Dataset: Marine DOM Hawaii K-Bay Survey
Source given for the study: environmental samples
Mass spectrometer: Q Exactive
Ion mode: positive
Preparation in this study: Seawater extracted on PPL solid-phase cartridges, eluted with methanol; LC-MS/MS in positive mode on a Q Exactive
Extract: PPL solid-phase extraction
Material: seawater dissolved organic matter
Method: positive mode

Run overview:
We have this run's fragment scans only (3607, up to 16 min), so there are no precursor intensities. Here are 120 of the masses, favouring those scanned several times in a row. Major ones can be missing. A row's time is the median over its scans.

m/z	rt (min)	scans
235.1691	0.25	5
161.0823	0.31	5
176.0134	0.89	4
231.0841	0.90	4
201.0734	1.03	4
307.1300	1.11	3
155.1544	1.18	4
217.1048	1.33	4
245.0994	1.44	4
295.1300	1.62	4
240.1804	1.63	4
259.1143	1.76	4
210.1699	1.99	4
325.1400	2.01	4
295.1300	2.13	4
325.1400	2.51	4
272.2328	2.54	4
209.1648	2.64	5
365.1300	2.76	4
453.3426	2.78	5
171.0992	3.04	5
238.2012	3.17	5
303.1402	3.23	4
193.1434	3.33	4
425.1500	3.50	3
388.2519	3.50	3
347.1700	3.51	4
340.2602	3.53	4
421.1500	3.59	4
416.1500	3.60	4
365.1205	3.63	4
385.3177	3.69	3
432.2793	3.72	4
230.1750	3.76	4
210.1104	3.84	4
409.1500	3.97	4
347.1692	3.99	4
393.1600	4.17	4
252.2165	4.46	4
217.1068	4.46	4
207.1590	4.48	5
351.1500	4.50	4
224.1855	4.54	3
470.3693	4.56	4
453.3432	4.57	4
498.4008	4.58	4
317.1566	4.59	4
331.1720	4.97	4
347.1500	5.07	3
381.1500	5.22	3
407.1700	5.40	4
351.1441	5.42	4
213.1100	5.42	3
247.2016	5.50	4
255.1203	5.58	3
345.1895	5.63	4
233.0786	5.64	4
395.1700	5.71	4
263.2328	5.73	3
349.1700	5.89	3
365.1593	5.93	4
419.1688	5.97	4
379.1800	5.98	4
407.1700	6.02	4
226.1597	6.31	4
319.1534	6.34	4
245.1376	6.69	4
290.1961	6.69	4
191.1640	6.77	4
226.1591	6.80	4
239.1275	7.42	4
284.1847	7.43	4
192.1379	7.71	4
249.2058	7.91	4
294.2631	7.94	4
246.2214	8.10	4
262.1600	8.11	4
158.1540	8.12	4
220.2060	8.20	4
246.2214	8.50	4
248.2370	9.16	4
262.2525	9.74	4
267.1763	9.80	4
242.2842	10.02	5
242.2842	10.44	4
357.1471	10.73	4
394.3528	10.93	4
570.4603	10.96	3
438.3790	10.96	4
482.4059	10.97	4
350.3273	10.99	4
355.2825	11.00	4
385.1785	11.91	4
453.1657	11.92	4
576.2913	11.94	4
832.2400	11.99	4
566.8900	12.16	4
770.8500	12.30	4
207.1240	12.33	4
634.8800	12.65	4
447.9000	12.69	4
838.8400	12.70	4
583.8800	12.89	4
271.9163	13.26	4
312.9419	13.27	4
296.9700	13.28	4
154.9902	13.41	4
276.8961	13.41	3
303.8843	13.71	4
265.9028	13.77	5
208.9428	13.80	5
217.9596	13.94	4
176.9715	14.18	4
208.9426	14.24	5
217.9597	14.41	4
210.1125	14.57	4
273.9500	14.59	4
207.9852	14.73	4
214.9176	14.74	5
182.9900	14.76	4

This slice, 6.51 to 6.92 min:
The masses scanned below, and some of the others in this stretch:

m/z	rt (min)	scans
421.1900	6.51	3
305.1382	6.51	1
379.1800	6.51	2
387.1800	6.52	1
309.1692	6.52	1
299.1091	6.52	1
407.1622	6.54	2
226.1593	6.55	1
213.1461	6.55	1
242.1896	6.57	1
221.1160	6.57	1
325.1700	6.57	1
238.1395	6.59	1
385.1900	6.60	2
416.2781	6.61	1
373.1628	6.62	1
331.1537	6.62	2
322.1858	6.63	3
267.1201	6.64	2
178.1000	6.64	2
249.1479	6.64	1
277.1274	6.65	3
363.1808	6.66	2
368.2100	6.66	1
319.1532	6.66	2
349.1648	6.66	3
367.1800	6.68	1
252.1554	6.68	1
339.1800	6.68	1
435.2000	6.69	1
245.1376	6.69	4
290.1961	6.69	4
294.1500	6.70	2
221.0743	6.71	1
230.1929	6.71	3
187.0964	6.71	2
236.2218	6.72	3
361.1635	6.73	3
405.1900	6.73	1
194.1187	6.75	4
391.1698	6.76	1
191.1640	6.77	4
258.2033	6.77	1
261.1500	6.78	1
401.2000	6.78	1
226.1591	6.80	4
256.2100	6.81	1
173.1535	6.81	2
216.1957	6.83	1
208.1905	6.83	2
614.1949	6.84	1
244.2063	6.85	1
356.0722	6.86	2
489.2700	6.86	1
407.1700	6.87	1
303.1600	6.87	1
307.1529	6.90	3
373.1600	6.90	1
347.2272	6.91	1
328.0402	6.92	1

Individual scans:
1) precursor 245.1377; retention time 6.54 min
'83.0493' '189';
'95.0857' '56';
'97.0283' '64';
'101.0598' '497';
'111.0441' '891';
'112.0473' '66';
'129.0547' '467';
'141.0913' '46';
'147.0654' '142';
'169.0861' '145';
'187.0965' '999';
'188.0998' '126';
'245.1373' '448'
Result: Composition C12H21O5+; not identified further.
Assigned peaks: 245.1373 C12H21O5+ precursor | 187.0965 C9H15O4+ (C3H6O lost) | 169.0861 C9H13O3+ (C3H8O2 lost) | 147.0654 C6H11O4+ (C6H10O lost) | 141.0913 C8H13O2+ | 129.0547 C6H9O3+ | 111.0441 C6H7O2+ | 101.0598 C5H9O2+ | 97.0283 C5H5O2+ | 95.0857 C7H11+ | 83.0493 C5H7O+

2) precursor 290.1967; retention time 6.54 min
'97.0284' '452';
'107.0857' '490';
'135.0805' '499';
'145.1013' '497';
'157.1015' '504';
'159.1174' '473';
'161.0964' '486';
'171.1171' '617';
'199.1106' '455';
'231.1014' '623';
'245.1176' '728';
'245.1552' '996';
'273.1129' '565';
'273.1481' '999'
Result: No annotation.

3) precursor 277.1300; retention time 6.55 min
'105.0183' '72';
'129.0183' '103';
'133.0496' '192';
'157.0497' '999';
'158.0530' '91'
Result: C12H20O7, seen as [M+H]+. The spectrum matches Triethyl citrate, CCOC(=O)CC(O)(CC(=O)OCC)C(=O)OCC (MSI level 2). (Organic acids and derivatives / Carboxylic acids and derivatives).
Assigned peaks: 157.0497 C7H9O4+ | 133.0496 C5H9O4+ | 129.0183 C5H5O4+ | 105.0183 C3H5O4+

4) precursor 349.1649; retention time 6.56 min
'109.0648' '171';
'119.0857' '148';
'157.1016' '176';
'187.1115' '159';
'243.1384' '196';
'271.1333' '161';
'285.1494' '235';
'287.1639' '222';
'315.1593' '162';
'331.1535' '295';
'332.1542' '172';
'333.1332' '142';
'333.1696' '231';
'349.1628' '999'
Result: Ion C19H25O6+, likely [M+H]+ of C19H24O6; structure open.
Assigned peaks: 349.1628 C19H25O6+ precursor | 333.1332 C18H21O6+ (CH4 lost) | 331.1535 C19H23O5+ (H2O lost) | 287.1639 C18H23O3+ (CH2O3 lost) | 285.1494 C18H21O3+ (CH2O2 + H2O lost) | 271.1333 C17H19O3+ (C2H6O3 lost) | 243.1384 C16H19O2+ | 187.1115 C13H15O+ | 157.1016 C12H13+ | 119.0857 C9H11+ | 109.0648 C7H9O+
Ranked candidates for C19H24O6 [M+H]+: Abyssomicin I, CC1CCC(=O)C2=C3OC4(C)C(C)CC3(OC2=O)C(C=CC1O)C4O 8% | Abybetaomicin D, CC1CC(C)C(O)=C2C(=O)OC34CC(C)C5OC23C(CC4C5O)C1=O 6% | Eremantholide A, CC1=CC2OC(=O)C3(C)C2C(CC2(C)OC1=CC2=O)OC3(O)C(C)C 5% | CC(CO)C1OC(=O)C=C2C3(C)CCCC4(C)C(=O)OC(C43)C3OC213 3% | other 78%

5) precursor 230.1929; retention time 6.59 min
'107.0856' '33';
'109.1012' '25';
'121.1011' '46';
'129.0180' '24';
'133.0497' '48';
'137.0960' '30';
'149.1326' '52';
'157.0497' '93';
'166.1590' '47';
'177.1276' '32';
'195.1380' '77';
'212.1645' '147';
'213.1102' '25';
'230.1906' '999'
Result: Best ion formula, uncertain: C16H24N+.

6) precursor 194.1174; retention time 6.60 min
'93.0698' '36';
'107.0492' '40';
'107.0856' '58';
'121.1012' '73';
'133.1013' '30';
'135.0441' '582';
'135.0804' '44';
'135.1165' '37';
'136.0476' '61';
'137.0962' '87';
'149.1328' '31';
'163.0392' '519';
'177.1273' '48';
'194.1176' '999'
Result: Composition C11H16NO2+; not identified further.
Assigned peaks: 194.1176 C11H16NO2+ precursor | 137.0962 C9H13O+ (C2H3NO lost) | 135.1165 C10H15+ (CHNO2 lost) | 135.0804 C9H11O+ (C2H5NO lost) | 135.0441 C8H7O2+ (C3H9N lost) | 133.1013 C10H13+ (CH3NO2 lost) | 121.1012 C9H13+ (C2H3NO2 lost) | 107.0856 C8H11+ (C3H5NO2 lost) | 107.0492 C7H7O+ (C4H9NO lost) | 93.0698 C7H9+

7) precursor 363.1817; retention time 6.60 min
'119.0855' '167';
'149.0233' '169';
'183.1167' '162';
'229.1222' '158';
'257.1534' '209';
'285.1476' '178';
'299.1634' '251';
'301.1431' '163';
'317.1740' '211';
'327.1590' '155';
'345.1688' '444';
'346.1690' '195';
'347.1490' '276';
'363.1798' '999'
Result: Ion C20H27O6+, likely [M+H]+ of C20H26O6; structure open.
Assigned peaks: 363.1798 C20H27O6+ precursor | 347.1490 C19H23O6+ (CH4 lost) | 345.1688 C20H25O5+ (H2O lost) | 327.1590 C20H23O4+ (2 H2O lost) | 317.1740 C19H25O4+ (CH2O2 lost) | 301.1431 C18H21O4+ (C2H6O2 lost) | 299.1634 C19H23O3+ (CH2O2 + H2O lost) | 285.1476 C18H21O3+ (C2H6O3 lost) | 257.1534 C17H21O2+ | 229.1222 C15H17O2+ | 183.1167 C14H15+ | 149.0233 C8H5O3+ | 119.0855 C9H11+

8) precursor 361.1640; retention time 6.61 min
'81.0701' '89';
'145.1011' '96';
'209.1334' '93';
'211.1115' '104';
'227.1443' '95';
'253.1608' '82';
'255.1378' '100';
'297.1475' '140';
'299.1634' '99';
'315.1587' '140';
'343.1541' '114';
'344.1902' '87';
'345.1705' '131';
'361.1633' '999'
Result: Ion C20H25O6+, likely [M+H]+ of C20H24O6; structure open.
Assigned peaks: 361.1633 C20H25O6+ precursor | 343.1541 C20H23O5+ (H2O lost) | 315.1587 C19H23O4+ (CH2O2 lost) | 299.1634 C19H23O3+ (CH2O3 lost) | 297.1475 C19H21O3+ (CH2O2 + H2O lost) | 255.1378 C17H19O2+ | 227.1443 C16H19O+ | 211.1115 C15H15O+ | 209.1334 C16H17+ | 145.1011 C11H13+ | 81.0701 C6H9+

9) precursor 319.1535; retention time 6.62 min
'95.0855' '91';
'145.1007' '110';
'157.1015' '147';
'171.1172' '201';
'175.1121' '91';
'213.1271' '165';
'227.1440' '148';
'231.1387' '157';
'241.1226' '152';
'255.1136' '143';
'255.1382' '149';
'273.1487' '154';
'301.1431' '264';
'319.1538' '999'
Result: Composition C18H23O5+; not identified further.
Assigned peaks: 319.1538 C18H23O5+ precursor | 301.1431 C18H21O4+ (H2O lost) | 273.1487 C17H21O3+ (CH2O2 lost) | 255.1382 C17H19O2+ (CH2O2 + H2O lost) | 241.1226 C16H17O2+ (C2H6O3 lost) | 231.1387 C15H19O2+ (C3H4O3 lost) | 227.1440 C16H19O+ (C2H4O4 lost) | 213.1271 C15H17O+ | 175.1121 C12H15O+ | 171.1172 C13H15+ | 157.1015 C12H13+ | 145.1007 C11H13+ | 95.0855 C7H11+

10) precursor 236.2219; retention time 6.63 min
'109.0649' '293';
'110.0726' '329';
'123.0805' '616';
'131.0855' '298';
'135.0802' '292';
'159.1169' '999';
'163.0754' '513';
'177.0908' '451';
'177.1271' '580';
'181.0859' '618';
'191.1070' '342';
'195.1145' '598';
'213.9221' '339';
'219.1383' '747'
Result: No confident match or formula.

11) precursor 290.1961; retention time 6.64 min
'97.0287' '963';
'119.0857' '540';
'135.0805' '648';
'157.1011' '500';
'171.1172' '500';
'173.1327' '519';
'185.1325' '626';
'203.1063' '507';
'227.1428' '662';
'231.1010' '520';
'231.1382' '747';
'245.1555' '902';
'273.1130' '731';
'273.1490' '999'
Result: Ion C14H28NO5+, likely [M+NH4]+ of C14H24O5; structure open. A better scan would help confirm this.
Assigned peaks: 173.1327 C13H17+ | 171.1172 C13H15+ | 157.1011 C12H13+ | 135.0805 C9H11O+ | 119.0857 C9H11+ | 97.0287 C5H5O2+

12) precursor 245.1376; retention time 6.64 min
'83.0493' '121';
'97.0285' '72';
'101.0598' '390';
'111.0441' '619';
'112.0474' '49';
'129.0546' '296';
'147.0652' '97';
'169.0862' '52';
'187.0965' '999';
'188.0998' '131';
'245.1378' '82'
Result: Composition C12H21O5+; not identified further. A better scan would help confirm this.
Assigned peaks: 245.1378 C12H21O5+ precursor | 187.0965 C9H15O4+ (C3H6O lost) | 169.0862 C9H13O3+ (C3H8O2 lost) | 147.0652 C6H11O4+ (C6H10O lost) | 129.0546 C6H9O3+ | 111.0441 C6H7O2+ | 101.0598 C5H9O2+ | 97.0285 C5H5O2+ | 83.0493 C5H7O+

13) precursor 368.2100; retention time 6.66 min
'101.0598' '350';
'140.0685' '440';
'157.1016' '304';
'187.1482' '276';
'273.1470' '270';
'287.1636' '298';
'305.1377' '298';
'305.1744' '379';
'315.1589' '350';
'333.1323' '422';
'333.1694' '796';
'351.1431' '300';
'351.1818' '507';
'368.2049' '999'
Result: By mass alone: 157.1016 C12H13+.

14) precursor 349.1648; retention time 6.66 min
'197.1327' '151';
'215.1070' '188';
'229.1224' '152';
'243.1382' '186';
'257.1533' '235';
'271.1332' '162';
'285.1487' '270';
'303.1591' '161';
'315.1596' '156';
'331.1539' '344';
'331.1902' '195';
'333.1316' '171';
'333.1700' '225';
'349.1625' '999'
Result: Ion C19H25O6+, likely [M+H]+ of C19H24O6; structure open.
Assigned peaks: 349.1625 C19H25O6+ precursor | 333.1316 C18H21O6+ (CH4 lost) | 331.1539 C19H23O5+ (H2O lost) | 303.1591 C18H23O4+ (CH2O2 lost) | 285.1487 C18H21O3+ (CH2O2 + H2O lost) | 271.1332 C17H19O3+ (C2H6O3 lost) | 257.1533 C17H21O2+ (C2H4O4 lost) | 243.1382 C16H19O2+ | 229.1224 C15H17O2+ | 215.1070 C14H15O2+ | 197.1327 C15H17+

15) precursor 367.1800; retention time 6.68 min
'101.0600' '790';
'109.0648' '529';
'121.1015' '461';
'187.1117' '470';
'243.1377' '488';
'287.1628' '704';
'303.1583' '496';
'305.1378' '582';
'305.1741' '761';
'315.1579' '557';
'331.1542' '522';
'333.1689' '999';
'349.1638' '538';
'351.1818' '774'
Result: By mass alone: 121.1015 C9H13+.

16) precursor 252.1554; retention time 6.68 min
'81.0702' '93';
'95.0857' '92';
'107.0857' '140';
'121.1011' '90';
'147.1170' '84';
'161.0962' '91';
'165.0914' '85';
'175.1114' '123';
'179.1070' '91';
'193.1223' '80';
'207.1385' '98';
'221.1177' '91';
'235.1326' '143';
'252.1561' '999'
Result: By mass alone: 95.0857 C7H11+, 81.0702 C6H9+.

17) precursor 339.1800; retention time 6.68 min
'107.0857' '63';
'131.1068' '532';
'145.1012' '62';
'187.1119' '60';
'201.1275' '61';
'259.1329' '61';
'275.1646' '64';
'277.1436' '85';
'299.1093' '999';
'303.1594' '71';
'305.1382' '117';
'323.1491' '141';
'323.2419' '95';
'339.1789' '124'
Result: Best ion formula, uncertain: C18H27O6+. Much of the strong signal is not assigned to this ion.

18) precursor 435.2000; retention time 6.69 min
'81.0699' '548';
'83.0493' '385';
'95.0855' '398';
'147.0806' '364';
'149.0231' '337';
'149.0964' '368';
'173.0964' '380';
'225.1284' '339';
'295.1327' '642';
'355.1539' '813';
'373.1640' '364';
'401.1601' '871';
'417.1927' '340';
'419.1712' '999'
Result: Best ion formula, uncertain: C23H31O8+.
Assigned peaks: 419.1712 C22H27O8+ (CH4 lost) | 417.1927 C23H29O7+ (H2O lost) | 401.1601 C22H25O7+ | 373.1640 C21H25O6+ (C2H6O2 lost) | 355.1539 C21H23O5+ | 225.1284 C16H17O+ | 173.0964 C12H13O+ | 149.0964 C10H13O+ | 149.0231 C8H5O3+ | 147.0806 C10H11O+ | 95.0855 C7H11+ | 83.0493 C5H7O+ | 81.0699 C6H9+

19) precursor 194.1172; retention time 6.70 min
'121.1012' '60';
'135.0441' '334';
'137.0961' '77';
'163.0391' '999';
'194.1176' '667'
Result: Composition C11H16NO2+; not identified further.

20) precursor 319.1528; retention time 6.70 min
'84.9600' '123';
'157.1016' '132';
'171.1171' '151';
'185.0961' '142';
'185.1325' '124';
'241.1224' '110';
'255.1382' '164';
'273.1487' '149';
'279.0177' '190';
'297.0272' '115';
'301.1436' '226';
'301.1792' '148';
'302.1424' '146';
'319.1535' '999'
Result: Ion C18H23O5+, likely [M+H]+ of C18H22O5; structure open.
Assigned peaks: 319.1535 C18H23O5+ precursor | 301.1436 C18H21O4+ (H2O lost) | 273.1487 C17H21O3+ (CH2O2 lost) | 255.1382 C17H19O2+ (CH2O2 + H2O lost) | 241.1224 C16H17O2+ (C2H6O3 lost) | 185.1325 C14H17+ | 185.0961 C13H13O+ | 171.1171 C13H15+ | 157.1016 C12H13+

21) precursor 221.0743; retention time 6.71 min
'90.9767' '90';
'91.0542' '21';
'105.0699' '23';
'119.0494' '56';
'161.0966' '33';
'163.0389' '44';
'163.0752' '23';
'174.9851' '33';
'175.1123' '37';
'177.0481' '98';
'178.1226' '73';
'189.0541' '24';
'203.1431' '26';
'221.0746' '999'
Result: Tentatively 2-(4-Morpholinyl)benzothiazole, c1ccc2sc(N3CCOCC3)nc2c1 or a related isomer (C11H12N2OS, [M+H]+).

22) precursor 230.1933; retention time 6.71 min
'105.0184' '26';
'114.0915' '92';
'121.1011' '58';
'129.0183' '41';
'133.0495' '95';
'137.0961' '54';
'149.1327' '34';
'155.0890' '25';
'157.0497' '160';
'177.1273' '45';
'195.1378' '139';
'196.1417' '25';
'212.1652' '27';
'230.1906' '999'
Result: No confident match or formula.

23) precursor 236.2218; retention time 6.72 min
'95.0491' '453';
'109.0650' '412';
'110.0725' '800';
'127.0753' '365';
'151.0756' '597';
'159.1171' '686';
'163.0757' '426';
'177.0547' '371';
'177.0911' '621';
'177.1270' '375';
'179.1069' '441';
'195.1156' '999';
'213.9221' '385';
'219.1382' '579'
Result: Unknown.

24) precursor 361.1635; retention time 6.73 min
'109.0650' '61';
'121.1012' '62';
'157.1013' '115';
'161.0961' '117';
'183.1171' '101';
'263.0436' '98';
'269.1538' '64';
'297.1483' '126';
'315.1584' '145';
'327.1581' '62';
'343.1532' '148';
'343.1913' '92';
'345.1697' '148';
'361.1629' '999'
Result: Composition C20H25O6+; not identified further.
Assigned peaks: 361.1629 C20H25O6+ precursor | 343.1532 C20H23O5+ (H2O lost) | 315.1584 C19H23O4+ (CH2O2 lost) | 297.1483 C19H21O3+ (CH2O2 + H2O lost) | 269.1538 C18H21O2+ (C2H4O4 lost) | 183.1171 C14H15+ | 161.0961 C11H13O+ | 157.1013 C12H13+ | 121.1012 C9H13+ | 109.0650 C7H9O+

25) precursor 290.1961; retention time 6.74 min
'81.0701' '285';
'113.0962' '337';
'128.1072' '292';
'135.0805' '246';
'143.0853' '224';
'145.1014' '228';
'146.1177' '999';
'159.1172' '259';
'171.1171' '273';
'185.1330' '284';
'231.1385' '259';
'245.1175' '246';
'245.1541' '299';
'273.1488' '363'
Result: Best ion formula, uncertain: C14H28NO5+.
Assigned peaks: 171.1171 C13H15+ | 159.1172 C12H15+ | 146.1177 C7H16NO2+ | 145.1014 C11H13+ | 143.0853 C11H11+ | 135.0805 C9H11O+ | 128.1072 C7H14NO+ | 113.0962 C7H13O+ | 81.0701 C6H9+

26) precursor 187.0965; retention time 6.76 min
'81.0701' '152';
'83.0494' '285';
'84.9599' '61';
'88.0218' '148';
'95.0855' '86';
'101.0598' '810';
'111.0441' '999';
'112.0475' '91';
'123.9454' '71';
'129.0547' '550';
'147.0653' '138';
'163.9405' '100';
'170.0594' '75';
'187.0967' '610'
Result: Ion C9H15O4+, likely [M+H]+ of C9H14O4; structure open.
Assigned peaks: 187.0967 C9H15O4+ precursor | 147.0653 C6H11O4+ (C3H4 lost) | 129.0547 C6H9O3+ (C3H6O lost) | 111.0441 C6H7O2+ (C3H8O2 lost) | 101.0598 C5H9O2+ (C4H6O2 lost) | 95.0855 C7H11+ (C2H4O4 lost) | 83.0494 C5H7O+ | 81.0701 C6H9+
Ranked candidates for C9H14O4 [M+H]+: 2-methyl-1,4-dioxecane-5,10-dione, CC1COC(=O)CCCCC(=O)O1 32% | 6-oxo-6-prop-2-enoxyhexanoic acid, C=CCOC(=O)CCCCC(=O)O 6% | 2-ethyl-1,3-dioxonane-4,9-dione, CCC1OC(=O)CCCCC(=O)O1 4% | 1,5-dioxacycloundecane-6,11-dione, O=C1CCCCC(=O)OCCCO1 3% | other 55%

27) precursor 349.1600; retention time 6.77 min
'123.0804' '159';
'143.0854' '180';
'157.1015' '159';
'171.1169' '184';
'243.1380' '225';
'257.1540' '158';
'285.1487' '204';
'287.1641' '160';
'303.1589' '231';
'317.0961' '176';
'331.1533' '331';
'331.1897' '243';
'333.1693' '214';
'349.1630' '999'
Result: Best ion formula, uncertain: C17H26NaO6+. A better scan would help confirm this.
Assigned peaks: 349.1630 C17H26NaO6+ precursor | 331.1533 C17H24NaO5+ (H2O lost) | 303.1589 C16H24NaO4+ (CH2O2 lost) | 257.1540 C17H21O2+ | 243.1380 C16H19O2+ | 171.1169 C13H15+ | 157.1015 C12H13+ | 143.0854 C11H11+ | 123.0804 C8H11O+

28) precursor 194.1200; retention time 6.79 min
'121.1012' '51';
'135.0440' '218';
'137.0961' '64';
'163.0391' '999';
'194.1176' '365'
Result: Best ion formula, uncertain: C11H16NO2+. Much of the strong signal is not assigned to this ion.

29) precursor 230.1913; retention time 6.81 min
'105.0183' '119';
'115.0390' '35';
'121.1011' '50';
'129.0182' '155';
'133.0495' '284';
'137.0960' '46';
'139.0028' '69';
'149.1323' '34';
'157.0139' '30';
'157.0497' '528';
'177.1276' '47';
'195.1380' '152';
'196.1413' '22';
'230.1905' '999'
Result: Best ion formula, uncertain: C16H24N+. A better scan would help confirm this. Much of the strong signal is not assigned to this ion.

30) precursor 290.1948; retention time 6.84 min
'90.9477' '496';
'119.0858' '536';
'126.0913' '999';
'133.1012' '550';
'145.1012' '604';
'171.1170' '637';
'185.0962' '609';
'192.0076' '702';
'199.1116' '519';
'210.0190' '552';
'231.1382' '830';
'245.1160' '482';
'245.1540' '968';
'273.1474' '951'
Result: Best ion formula, uncertain: C14H28NO5+. A better scan would help confirm this.

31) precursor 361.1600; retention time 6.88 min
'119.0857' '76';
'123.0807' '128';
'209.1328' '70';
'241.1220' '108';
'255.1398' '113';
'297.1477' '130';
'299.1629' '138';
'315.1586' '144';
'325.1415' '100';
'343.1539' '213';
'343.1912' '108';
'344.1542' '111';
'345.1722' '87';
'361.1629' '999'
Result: Best ion formula, uncertain: C18H26NaO6+. A better scan would help confirm this.
Assigned peaks: 361.1629 C18H26NaO6+ precursor | 343.1539 C18H24NaO5+ (H2O lost) | 315.1586 C17H24NaO4+ (CH2O2 lost) | 299.1629 C17H24NaO3+ (CH2O3 lost) | 297.1477 C17H22NaO3+ (CH2O2 + H2O lost) | 255.1398 C17H19O2+ | 241.1220 C16H17O2+ | 209.1328 C16H17+ | 123.0807 C8H11O+ | 119.0857 C9H11+

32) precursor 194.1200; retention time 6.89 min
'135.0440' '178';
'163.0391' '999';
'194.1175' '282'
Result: Best ion formula, uncertain: C11H16NO2+. Much of the strong signal is not assigned to this ion.

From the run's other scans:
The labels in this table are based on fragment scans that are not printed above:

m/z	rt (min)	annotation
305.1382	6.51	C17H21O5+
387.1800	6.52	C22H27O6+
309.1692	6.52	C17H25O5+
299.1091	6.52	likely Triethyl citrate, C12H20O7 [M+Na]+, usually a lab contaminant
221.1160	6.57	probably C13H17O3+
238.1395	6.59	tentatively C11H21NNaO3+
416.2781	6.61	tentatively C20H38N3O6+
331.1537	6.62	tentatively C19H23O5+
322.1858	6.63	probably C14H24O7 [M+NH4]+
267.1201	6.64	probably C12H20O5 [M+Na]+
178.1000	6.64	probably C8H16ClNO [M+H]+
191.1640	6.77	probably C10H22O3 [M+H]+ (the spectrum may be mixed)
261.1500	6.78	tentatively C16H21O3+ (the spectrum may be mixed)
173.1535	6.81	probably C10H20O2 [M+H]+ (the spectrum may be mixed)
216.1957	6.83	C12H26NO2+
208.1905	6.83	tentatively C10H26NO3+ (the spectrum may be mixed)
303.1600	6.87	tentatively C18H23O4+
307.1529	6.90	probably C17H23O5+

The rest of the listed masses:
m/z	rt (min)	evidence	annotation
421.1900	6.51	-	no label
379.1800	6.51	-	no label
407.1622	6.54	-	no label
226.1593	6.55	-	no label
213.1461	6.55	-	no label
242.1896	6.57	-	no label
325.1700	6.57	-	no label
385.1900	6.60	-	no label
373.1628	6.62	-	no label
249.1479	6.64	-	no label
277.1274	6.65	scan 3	putatively Triethyl citrate, C12H20O7 [M+H]+, usually a lab contaminant
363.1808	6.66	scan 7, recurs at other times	probably C20H26O6 [M+H]+ (perhaps background, or a peak's tail)
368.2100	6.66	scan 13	no label
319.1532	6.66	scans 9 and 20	probably C18H22O5 [M+H]+
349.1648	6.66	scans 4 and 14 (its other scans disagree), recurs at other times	probably C19H24O6 [M+H]+ (perhaps background, or a peak's tail)
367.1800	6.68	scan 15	no label
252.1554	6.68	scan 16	no label
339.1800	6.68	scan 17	tentatively C18H27O6+ (the spectrum may be mixed)
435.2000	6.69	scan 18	tentatively C23H31O8+
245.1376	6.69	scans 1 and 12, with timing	probably [M+H]+ of the molecule that gives 267.1201 (C12H20O5)
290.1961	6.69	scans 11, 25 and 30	probably C14H24O5 [M+NH4]+
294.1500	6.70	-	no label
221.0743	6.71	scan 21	tentatively 2-(4-Morpholinyl)benzothiazole or an isomer, C11H12N2OS [M+H]+, usually a lab contaminant
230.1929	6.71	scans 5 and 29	tentatively C16H24N+
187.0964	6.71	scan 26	probably C9H14O4 [M+H]+
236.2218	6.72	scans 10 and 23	no label
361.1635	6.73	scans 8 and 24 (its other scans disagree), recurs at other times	probably C20H24O6 [M+H]+ (perhaps background, or a peak's tail)
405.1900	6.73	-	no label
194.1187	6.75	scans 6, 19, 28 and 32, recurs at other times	C11H16NO2+ (perhaps background, or a peak's tail)
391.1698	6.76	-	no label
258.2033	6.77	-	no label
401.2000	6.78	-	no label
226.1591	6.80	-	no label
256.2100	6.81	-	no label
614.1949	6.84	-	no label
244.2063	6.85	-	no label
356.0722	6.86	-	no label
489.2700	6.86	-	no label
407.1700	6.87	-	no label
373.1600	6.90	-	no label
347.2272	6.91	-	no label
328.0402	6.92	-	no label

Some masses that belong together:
- At 6.64 min, 2 masses probably come from one molecule, C12H20O5: 267.1201 [M+Na]+ and 245.1376 [M+H]+.